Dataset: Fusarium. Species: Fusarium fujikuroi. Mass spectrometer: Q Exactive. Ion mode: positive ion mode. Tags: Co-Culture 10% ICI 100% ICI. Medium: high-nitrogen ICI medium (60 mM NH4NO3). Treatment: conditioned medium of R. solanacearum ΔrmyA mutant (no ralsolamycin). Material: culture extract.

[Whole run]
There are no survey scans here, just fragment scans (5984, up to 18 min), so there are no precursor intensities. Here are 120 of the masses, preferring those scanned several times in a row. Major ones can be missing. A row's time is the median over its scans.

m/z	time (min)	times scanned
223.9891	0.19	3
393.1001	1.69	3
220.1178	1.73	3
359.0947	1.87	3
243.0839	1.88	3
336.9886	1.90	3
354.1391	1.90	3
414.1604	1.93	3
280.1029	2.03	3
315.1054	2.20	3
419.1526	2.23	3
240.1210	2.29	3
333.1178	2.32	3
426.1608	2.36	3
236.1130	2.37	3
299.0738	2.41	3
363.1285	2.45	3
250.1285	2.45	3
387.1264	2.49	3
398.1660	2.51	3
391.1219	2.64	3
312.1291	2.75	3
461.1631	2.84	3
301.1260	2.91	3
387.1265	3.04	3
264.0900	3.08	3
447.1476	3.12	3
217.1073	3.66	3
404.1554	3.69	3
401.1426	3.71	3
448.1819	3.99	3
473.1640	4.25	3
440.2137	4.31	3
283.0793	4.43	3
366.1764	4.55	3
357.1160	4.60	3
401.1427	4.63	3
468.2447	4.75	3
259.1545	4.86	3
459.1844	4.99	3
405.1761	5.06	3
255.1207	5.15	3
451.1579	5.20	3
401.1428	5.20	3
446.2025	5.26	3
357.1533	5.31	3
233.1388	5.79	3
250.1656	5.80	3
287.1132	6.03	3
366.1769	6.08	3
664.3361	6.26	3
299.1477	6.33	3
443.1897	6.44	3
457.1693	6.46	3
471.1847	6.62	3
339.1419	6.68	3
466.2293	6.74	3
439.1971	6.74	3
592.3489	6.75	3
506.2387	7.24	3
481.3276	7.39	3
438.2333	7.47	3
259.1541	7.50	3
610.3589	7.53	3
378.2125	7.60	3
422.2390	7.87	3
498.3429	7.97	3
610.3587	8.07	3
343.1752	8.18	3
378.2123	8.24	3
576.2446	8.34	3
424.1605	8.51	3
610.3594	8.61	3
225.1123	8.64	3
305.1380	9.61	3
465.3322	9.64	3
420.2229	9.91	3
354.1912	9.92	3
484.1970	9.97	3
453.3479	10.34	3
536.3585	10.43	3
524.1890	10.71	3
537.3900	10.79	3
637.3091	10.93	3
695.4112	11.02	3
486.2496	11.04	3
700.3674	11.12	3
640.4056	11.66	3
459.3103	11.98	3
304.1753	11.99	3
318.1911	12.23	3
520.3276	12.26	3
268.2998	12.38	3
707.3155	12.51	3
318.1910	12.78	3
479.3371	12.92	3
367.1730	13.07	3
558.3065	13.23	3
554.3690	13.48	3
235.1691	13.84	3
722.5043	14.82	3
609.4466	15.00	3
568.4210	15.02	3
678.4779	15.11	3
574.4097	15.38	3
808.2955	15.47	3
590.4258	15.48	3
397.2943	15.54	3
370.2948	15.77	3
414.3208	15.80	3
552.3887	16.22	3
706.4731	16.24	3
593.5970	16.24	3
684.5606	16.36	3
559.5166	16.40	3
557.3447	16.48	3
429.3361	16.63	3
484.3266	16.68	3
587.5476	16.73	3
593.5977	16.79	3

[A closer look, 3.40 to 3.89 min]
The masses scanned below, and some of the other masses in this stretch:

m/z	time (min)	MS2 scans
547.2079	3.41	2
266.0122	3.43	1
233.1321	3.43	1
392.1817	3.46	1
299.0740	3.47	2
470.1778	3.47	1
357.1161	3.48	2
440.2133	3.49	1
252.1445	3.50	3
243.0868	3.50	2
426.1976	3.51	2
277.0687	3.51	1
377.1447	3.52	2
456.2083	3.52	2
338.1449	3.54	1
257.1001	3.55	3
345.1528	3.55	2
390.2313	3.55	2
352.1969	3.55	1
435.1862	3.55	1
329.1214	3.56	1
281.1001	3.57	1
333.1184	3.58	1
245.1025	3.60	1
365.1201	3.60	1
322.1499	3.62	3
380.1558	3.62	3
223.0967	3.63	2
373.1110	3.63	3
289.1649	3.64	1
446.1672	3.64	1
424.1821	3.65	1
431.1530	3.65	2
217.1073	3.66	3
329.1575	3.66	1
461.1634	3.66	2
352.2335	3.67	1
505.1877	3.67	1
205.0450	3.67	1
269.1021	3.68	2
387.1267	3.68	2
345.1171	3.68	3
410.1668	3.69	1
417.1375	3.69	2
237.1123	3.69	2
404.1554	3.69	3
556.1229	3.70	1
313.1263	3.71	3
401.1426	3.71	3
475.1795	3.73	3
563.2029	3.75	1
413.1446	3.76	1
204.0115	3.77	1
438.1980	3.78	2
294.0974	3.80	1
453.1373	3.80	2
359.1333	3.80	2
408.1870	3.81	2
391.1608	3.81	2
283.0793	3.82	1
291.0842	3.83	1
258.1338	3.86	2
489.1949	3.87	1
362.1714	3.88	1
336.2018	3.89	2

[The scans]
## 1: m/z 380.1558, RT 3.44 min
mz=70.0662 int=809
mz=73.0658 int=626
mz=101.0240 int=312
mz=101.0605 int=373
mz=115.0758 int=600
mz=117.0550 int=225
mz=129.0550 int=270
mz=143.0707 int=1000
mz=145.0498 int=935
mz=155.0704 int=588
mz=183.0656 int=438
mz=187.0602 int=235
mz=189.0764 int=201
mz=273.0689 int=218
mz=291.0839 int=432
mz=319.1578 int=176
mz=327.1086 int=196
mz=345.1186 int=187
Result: Mass differences fit H2O + NH3 to 345.1186. By mass alone: 117.0550 C5H9O3+, 101.0605 C5H9O2+, 101.0240 C4H5O3+, 73.0658 C4H9O+, 70.0662 C4H8N+.

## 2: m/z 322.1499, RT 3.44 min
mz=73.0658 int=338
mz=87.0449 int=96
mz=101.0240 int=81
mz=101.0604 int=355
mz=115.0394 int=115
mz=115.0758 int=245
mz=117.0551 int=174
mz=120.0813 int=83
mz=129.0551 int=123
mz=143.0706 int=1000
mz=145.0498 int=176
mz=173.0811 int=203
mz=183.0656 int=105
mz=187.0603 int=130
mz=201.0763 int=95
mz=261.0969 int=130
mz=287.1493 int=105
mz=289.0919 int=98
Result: Fragments: 115.0758 C6H11O2+, 101.0604 C5H9O2+, 73.0658 C4H9O+. Ion formula probably C13H24NO8+. Confidence 0.67.

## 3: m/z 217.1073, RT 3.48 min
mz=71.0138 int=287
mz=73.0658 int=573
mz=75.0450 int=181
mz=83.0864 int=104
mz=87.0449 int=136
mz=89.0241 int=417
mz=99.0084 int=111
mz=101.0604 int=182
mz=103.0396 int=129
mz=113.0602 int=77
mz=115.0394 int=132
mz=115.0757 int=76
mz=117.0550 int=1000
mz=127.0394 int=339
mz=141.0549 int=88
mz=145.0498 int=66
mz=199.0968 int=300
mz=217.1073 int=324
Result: Mass differences fit H2O to 199.0968. Ion formula probably C10H17O5+. This spectrum alone may not be enough to confirm it. Confidence 0.67.

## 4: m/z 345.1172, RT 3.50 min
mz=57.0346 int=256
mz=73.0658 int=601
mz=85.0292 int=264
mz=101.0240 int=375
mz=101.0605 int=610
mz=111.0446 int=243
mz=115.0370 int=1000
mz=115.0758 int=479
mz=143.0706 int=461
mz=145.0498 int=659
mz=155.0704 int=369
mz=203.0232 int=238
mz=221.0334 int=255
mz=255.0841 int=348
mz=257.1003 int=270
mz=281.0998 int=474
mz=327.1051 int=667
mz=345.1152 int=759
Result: By mass alone: 101.0605 C5H9O2+, 101.0240 C4H5O3+, 85.0292 C4H5O2+, 73.0658 C4H9O+, 57.0346 C3H5O+.

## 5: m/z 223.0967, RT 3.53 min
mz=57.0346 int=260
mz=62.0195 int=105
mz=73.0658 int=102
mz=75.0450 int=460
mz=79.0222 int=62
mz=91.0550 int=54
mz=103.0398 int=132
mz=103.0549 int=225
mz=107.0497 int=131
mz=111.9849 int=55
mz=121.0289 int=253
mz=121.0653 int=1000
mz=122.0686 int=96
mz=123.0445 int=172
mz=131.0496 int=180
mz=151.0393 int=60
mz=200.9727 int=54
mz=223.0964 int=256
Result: Fragments: 121.0653 C8H9O+, 121.0289 C7H5O2+, 75.0450 C3H7O2+, 57.0346 C3H5O+. C12H15O4+; most likely C12H14O4 as [M+H]+. No structure assigned. Confidence 0.94.
Ranked candidates for C12H14O4 [M+H]+:
0.07 CCC(=O)OCC1COc2ccccc2O1 (in silico)
0.05 2-[[2-(oxiran-2-ylmethoxy)phenoxy]methyl]oxirane, c1ccc(OCC2CO2)c(OCC2CO2)c1
0.88 none of these

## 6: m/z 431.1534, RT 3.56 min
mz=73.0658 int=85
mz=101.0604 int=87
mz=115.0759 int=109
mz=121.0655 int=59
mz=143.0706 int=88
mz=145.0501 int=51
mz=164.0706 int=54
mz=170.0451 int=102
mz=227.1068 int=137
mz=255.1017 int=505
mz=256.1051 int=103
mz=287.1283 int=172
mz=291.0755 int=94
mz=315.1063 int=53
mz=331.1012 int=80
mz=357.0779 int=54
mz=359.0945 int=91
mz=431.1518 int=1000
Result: By mass alone: 101.0604 C5H9O2+, 73.0658 C4H9O+.

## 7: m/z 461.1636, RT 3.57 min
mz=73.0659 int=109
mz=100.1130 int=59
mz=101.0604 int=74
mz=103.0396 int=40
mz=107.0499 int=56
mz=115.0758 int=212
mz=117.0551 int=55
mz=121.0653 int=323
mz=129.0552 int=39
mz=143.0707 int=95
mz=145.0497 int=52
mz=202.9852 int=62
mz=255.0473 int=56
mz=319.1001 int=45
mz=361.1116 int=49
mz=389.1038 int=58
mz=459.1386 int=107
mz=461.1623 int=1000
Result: C18H30NaO12+; most likely C18H30O12 as [M+Na]+. No structure assigned. This ion alone may not settle the call. Confidence 0.86.

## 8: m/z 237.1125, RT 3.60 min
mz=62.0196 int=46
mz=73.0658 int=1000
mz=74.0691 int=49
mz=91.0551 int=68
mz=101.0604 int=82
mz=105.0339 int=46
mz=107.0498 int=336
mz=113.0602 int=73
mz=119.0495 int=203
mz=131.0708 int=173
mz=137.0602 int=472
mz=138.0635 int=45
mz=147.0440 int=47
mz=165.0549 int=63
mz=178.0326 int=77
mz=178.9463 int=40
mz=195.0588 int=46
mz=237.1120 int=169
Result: Peaks explained: 137.0602 C8H9O2+, 131.0708 C6H11O3+, 119.0495 C8H7O+, 107.0498 C7H7O+, 101.0604 C5H9O2+, 73.0658 C4H9O+. C13H17O4+; most likely C13H16O4 as [M+H]+. No structure assigned. Confidence 0.94.

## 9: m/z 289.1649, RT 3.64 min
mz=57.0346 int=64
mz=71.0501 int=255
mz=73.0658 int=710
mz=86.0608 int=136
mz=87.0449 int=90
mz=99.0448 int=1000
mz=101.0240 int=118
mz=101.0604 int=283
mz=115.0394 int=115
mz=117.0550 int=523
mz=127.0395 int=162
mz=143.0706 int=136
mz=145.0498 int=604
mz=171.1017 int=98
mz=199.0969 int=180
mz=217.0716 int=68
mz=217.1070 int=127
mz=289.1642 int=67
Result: Ion formula probably C14H25O6+. Confidence 0.65.

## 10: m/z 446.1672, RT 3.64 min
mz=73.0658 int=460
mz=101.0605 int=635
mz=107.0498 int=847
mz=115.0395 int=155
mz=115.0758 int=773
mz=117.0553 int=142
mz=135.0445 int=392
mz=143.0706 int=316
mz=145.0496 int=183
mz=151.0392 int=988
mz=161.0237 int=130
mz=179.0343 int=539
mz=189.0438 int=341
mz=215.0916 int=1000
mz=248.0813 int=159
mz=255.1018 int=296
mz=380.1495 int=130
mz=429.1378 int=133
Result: By mass alone: 117.0553 C5H9O3+, 115.0395 C5H7O3+, 101.0605 C5H9O2+, 73.0658 C4H9O+. Formula candidates: C19H28NO11+ 0.36; C18H29N3O8P+ 0.19.

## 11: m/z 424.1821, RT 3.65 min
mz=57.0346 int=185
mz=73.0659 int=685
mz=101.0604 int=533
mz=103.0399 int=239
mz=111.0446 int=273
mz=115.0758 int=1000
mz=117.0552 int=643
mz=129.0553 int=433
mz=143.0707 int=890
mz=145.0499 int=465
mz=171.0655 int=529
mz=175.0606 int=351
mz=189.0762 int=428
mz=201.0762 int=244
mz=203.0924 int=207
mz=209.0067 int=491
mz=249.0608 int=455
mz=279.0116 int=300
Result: Formula candidates: C17H30NO11+ 0.69. Assuming C17H30NO11+: assigned product ions: 117.0552 C5H9O3+, 115.0758 C6H11O2+, 101.0604 C5H9O2+, 73.0659 C4H9O+.

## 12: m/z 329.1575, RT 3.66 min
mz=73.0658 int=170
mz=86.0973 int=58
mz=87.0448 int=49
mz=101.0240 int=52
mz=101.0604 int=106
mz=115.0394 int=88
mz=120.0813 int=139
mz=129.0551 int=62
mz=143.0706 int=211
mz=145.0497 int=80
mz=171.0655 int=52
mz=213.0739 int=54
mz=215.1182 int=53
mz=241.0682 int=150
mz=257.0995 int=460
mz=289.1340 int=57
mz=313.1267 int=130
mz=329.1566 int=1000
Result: By mass alone: 120.0813 C8H10N+, 115.0394 C5H7O3+, 101.0604 C5H9O2+, 86.0973 C5H12N+, 73.0658 C4H9O+.

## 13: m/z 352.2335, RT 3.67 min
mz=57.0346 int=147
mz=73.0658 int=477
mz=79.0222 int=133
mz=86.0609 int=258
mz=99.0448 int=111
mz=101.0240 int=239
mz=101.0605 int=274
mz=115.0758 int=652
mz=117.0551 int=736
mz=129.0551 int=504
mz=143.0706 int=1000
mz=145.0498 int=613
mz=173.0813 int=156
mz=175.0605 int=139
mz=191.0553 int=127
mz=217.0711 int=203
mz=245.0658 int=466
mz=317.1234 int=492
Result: By mass alone: 117.0551 C5H9O3+, 101.0605 C5H9O2+, 101.0240 C4H5O3+, 86.0609 C4H8NO+, 73.0658 C4H9O+. Formula candidates: C16H34NO7+ 0.46.

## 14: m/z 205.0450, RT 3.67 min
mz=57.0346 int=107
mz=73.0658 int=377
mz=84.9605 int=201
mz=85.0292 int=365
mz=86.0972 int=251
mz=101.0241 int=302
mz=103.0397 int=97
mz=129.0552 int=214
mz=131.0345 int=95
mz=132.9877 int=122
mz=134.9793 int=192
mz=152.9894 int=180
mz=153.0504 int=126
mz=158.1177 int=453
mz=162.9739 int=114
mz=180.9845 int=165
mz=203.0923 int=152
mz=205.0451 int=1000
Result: By mass alone: 103.0397 C4H7O3+, 101.0241 C4H5O3+.

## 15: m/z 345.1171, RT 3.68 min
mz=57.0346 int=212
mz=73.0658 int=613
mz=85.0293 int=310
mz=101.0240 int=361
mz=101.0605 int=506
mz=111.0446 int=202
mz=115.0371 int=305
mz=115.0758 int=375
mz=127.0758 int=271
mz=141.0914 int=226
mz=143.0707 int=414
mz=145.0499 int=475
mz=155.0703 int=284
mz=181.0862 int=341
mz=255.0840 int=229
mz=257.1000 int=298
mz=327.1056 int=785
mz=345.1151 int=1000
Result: Ion formula probably C13H22NaO9+. Confidence 0.68.

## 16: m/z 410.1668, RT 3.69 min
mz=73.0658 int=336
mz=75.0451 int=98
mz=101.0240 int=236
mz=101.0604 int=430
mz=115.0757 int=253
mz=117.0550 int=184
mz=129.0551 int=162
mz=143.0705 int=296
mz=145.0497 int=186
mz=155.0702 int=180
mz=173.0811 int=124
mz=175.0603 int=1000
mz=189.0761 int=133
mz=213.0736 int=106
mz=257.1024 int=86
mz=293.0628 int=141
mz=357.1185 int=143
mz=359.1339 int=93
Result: By mass alone: 117.0550 C5H9O3+, 101.0604 C5H9O2+, 101.0240 C4H5O3+, 75.0451 C3H7O2+, 73.0658 C4H9O+.

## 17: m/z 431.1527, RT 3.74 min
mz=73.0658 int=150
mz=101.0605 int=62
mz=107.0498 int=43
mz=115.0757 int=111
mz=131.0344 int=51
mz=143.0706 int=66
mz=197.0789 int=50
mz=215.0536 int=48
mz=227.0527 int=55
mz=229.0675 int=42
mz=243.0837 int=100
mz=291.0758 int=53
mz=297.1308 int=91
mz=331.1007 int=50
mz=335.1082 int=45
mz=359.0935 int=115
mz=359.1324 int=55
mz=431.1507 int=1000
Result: By mass alone: 101.0605 C5H9O2+, 73.0658 C4H9O+.

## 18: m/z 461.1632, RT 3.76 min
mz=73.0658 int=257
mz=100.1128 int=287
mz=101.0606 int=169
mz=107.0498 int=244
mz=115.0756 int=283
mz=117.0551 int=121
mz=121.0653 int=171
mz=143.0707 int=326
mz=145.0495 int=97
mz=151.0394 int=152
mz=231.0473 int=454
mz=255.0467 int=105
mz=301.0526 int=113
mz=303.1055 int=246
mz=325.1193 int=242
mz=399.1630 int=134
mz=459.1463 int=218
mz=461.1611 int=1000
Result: By mass alone: 117.0551 C5H9O3+, 101.0606 C5H9O2+, 100.1128 C6H14N+, 73.0658 C4H9O+.

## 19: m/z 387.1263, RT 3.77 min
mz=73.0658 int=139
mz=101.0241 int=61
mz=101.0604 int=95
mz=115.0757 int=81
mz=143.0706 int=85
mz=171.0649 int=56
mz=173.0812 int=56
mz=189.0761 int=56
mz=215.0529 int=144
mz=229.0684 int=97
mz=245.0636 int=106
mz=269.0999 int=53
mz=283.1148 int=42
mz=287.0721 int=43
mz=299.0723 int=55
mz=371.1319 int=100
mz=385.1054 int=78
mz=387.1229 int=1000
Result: By mass alone: 101.0604 C5H9O2+, 101.0241 C4H5O3+, 73.0658 C4H9O+.

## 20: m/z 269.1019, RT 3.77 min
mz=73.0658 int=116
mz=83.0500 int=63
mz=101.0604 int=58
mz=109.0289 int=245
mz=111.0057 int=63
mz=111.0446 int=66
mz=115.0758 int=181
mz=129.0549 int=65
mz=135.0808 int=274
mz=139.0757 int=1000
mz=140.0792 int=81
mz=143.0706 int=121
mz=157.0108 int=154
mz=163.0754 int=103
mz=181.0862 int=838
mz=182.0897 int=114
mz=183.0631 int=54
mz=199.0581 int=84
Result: Assigned product ions: 181.0862 C10H13O3+, 139.0757 C8H11O2+, 135.0808 C9H11O+, 115.0758 C6H11O2+, 109.0289 C6H5O2+, 73.0658 C4H9O+. C13H17O6+; most likely C13H16O6 as [M+H]+. No structure assigned. Confidence 0.85.

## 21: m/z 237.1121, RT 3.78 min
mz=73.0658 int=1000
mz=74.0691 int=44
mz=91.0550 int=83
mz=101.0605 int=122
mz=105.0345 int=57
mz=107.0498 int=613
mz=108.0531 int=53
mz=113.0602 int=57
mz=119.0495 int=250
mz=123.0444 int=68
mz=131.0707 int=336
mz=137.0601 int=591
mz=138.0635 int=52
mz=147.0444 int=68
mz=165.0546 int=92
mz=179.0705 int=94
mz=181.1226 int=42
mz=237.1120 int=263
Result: Peaks explained: 137.0601 C8H9O2+, 131.0707 C6H11O3+, 107.0498 C7H7O+, 73.0658 C4H9O+. C13H17O4+; most likely C13H16O4 as [M+H]+. No structure assigned. Confidence 0.95.

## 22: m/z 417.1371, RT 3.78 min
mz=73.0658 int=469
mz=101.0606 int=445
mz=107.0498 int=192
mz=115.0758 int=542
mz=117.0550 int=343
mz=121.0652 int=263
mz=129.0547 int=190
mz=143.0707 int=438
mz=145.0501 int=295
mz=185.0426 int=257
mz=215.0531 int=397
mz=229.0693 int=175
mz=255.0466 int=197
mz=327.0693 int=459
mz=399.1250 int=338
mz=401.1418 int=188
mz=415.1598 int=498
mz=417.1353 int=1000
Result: By mass alone: 117.0550 C5H9O3+, 107.0498 C7H7O+, 101.0606 C5H9O2+, 73.0658 C4H9O+.

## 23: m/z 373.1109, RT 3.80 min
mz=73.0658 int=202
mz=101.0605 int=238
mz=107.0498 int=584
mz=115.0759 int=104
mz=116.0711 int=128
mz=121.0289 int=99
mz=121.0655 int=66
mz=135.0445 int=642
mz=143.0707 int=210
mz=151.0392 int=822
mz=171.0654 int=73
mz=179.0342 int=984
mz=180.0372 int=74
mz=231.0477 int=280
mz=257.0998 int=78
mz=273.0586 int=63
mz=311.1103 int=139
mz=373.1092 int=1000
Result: By mass alone: 121.0655 C8H9O+, 116.0711 C5H10NO2+, 101.0605 C5H9O2+, 73.0658 C4H9O+.

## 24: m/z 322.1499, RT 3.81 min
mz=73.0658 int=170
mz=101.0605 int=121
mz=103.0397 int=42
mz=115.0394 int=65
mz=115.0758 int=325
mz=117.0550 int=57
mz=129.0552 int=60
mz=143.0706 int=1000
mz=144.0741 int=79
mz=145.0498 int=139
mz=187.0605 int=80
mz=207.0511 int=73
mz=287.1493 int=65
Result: Fragments: 145.0498 C6H9O4+, 115.0758 C6H11O2+, 101.0605 C5H9O2+, 73.0658 C4H9O+. Ion formula probably C13H24NO8+. Confidence 0.55.

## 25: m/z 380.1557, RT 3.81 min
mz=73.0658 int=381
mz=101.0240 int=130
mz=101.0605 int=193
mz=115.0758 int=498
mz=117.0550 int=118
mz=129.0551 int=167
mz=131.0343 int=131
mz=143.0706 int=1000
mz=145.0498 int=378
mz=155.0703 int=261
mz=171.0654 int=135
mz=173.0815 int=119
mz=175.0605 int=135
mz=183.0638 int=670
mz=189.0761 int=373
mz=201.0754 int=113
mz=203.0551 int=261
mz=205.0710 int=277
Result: By mass alone: 117.0550 C5H9O3+, 101.0605 C5H9O2+, 101.0240 C4H5O3+, 73.0658 C4H9O+.

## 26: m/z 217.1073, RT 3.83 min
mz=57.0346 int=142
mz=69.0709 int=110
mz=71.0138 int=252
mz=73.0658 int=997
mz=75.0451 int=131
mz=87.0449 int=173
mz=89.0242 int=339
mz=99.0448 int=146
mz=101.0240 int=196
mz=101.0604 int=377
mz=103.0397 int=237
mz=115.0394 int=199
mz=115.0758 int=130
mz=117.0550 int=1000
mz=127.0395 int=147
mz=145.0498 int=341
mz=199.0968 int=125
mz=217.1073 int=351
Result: Mass differences fit H2O to 199.0968. Ion formula probably C10H17O5+. This spectrum alone may not be enough to confirm it. Confidence 0.73.

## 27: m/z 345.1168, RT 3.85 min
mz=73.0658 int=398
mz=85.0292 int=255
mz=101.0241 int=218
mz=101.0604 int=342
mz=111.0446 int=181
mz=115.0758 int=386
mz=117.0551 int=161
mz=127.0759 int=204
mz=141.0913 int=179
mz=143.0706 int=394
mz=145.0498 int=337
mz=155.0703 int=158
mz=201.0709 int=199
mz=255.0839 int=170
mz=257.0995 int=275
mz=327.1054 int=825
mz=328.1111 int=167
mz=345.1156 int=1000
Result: Fragments: 327.1054 C13H20NaO8+, 73.0658 C4H9O+. Ion formula probably C13H22NaO9+. Confidence 0.68.

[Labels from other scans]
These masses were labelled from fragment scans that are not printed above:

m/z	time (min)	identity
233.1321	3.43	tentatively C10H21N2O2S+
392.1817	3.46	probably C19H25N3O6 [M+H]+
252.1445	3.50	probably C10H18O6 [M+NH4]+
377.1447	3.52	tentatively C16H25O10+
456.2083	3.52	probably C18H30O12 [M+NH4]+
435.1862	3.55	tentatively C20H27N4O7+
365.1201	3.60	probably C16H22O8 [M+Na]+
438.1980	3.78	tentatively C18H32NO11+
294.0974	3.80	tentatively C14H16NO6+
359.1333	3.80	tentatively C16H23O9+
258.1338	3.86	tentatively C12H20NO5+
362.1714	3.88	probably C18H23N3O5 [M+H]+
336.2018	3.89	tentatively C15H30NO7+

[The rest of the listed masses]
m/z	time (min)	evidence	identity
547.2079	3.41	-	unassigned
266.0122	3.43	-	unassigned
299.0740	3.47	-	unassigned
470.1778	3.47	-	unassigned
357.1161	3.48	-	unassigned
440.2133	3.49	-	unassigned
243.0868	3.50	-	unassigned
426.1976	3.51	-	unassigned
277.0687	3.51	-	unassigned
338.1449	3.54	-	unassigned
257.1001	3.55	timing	probably [M+Na]+ of the molecule that gives 252.1445 (C10H18O6)
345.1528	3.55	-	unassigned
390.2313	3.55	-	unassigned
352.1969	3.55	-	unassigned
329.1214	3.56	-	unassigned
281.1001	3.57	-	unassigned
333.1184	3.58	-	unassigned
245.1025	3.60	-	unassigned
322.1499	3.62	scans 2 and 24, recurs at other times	tentatively C13H24NO8+ (perhaps background, or a peak's tail)
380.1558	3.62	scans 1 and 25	unassigned
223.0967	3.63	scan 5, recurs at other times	probably C12H14O4 [M+H]+ (perhaps background, or a peak's tail)
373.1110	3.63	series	probably a PEG-type polymer or detergent, one of a series 44.026 Da apart in neutral mass
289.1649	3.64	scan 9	tentatively C14H25O6+
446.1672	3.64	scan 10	unassigned
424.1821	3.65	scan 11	unassigned
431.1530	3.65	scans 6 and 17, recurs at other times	unassigned (perhaps background, or a peak's tail)
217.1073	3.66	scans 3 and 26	tentatively C10H17O5+
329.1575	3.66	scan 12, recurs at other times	unassigned (perhaps background, or a peak's tail)
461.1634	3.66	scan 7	probably C18H30O12 [M+Na]+, in a PEG-type series, so probably a contaminant
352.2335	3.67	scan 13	unassigned
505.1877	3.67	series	probably a PEG-type polymer or detergent, one of a series 44.026 Da apart in neutral mass
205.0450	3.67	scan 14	unassigned
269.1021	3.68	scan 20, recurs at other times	probably C13H16O6 [M+H]+ (perhaps background, or a peak's tail)
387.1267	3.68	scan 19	unassigned
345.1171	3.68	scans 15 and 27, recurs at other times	tentatively C13H22NaO9+ (perhaps background, or a peak's tail)
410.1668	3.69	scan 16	unassigned
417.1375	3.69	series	probably a PEG-type polymer or detergent, one of a series 44.026 Da apart in neutral mass
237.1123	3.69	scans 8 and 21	probably C13H16O4 [M+H]+
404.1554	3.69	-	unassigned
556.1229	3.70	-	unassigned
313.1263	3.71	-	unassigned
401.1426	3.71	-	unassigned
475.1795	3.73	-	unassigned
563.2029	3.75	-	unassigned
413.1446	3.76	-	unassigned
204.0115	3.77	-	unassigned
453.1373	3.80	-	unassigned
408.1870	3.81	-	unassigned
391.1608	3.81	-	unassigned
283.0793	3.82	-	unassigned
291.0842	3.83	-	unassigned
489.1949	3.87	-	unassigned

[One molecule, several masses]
- At 3.50 min, 2 masses probably come from one molecule, C10H18O6: 252.1445 [M+NH4]+ and 257.1001 [M+Na]+.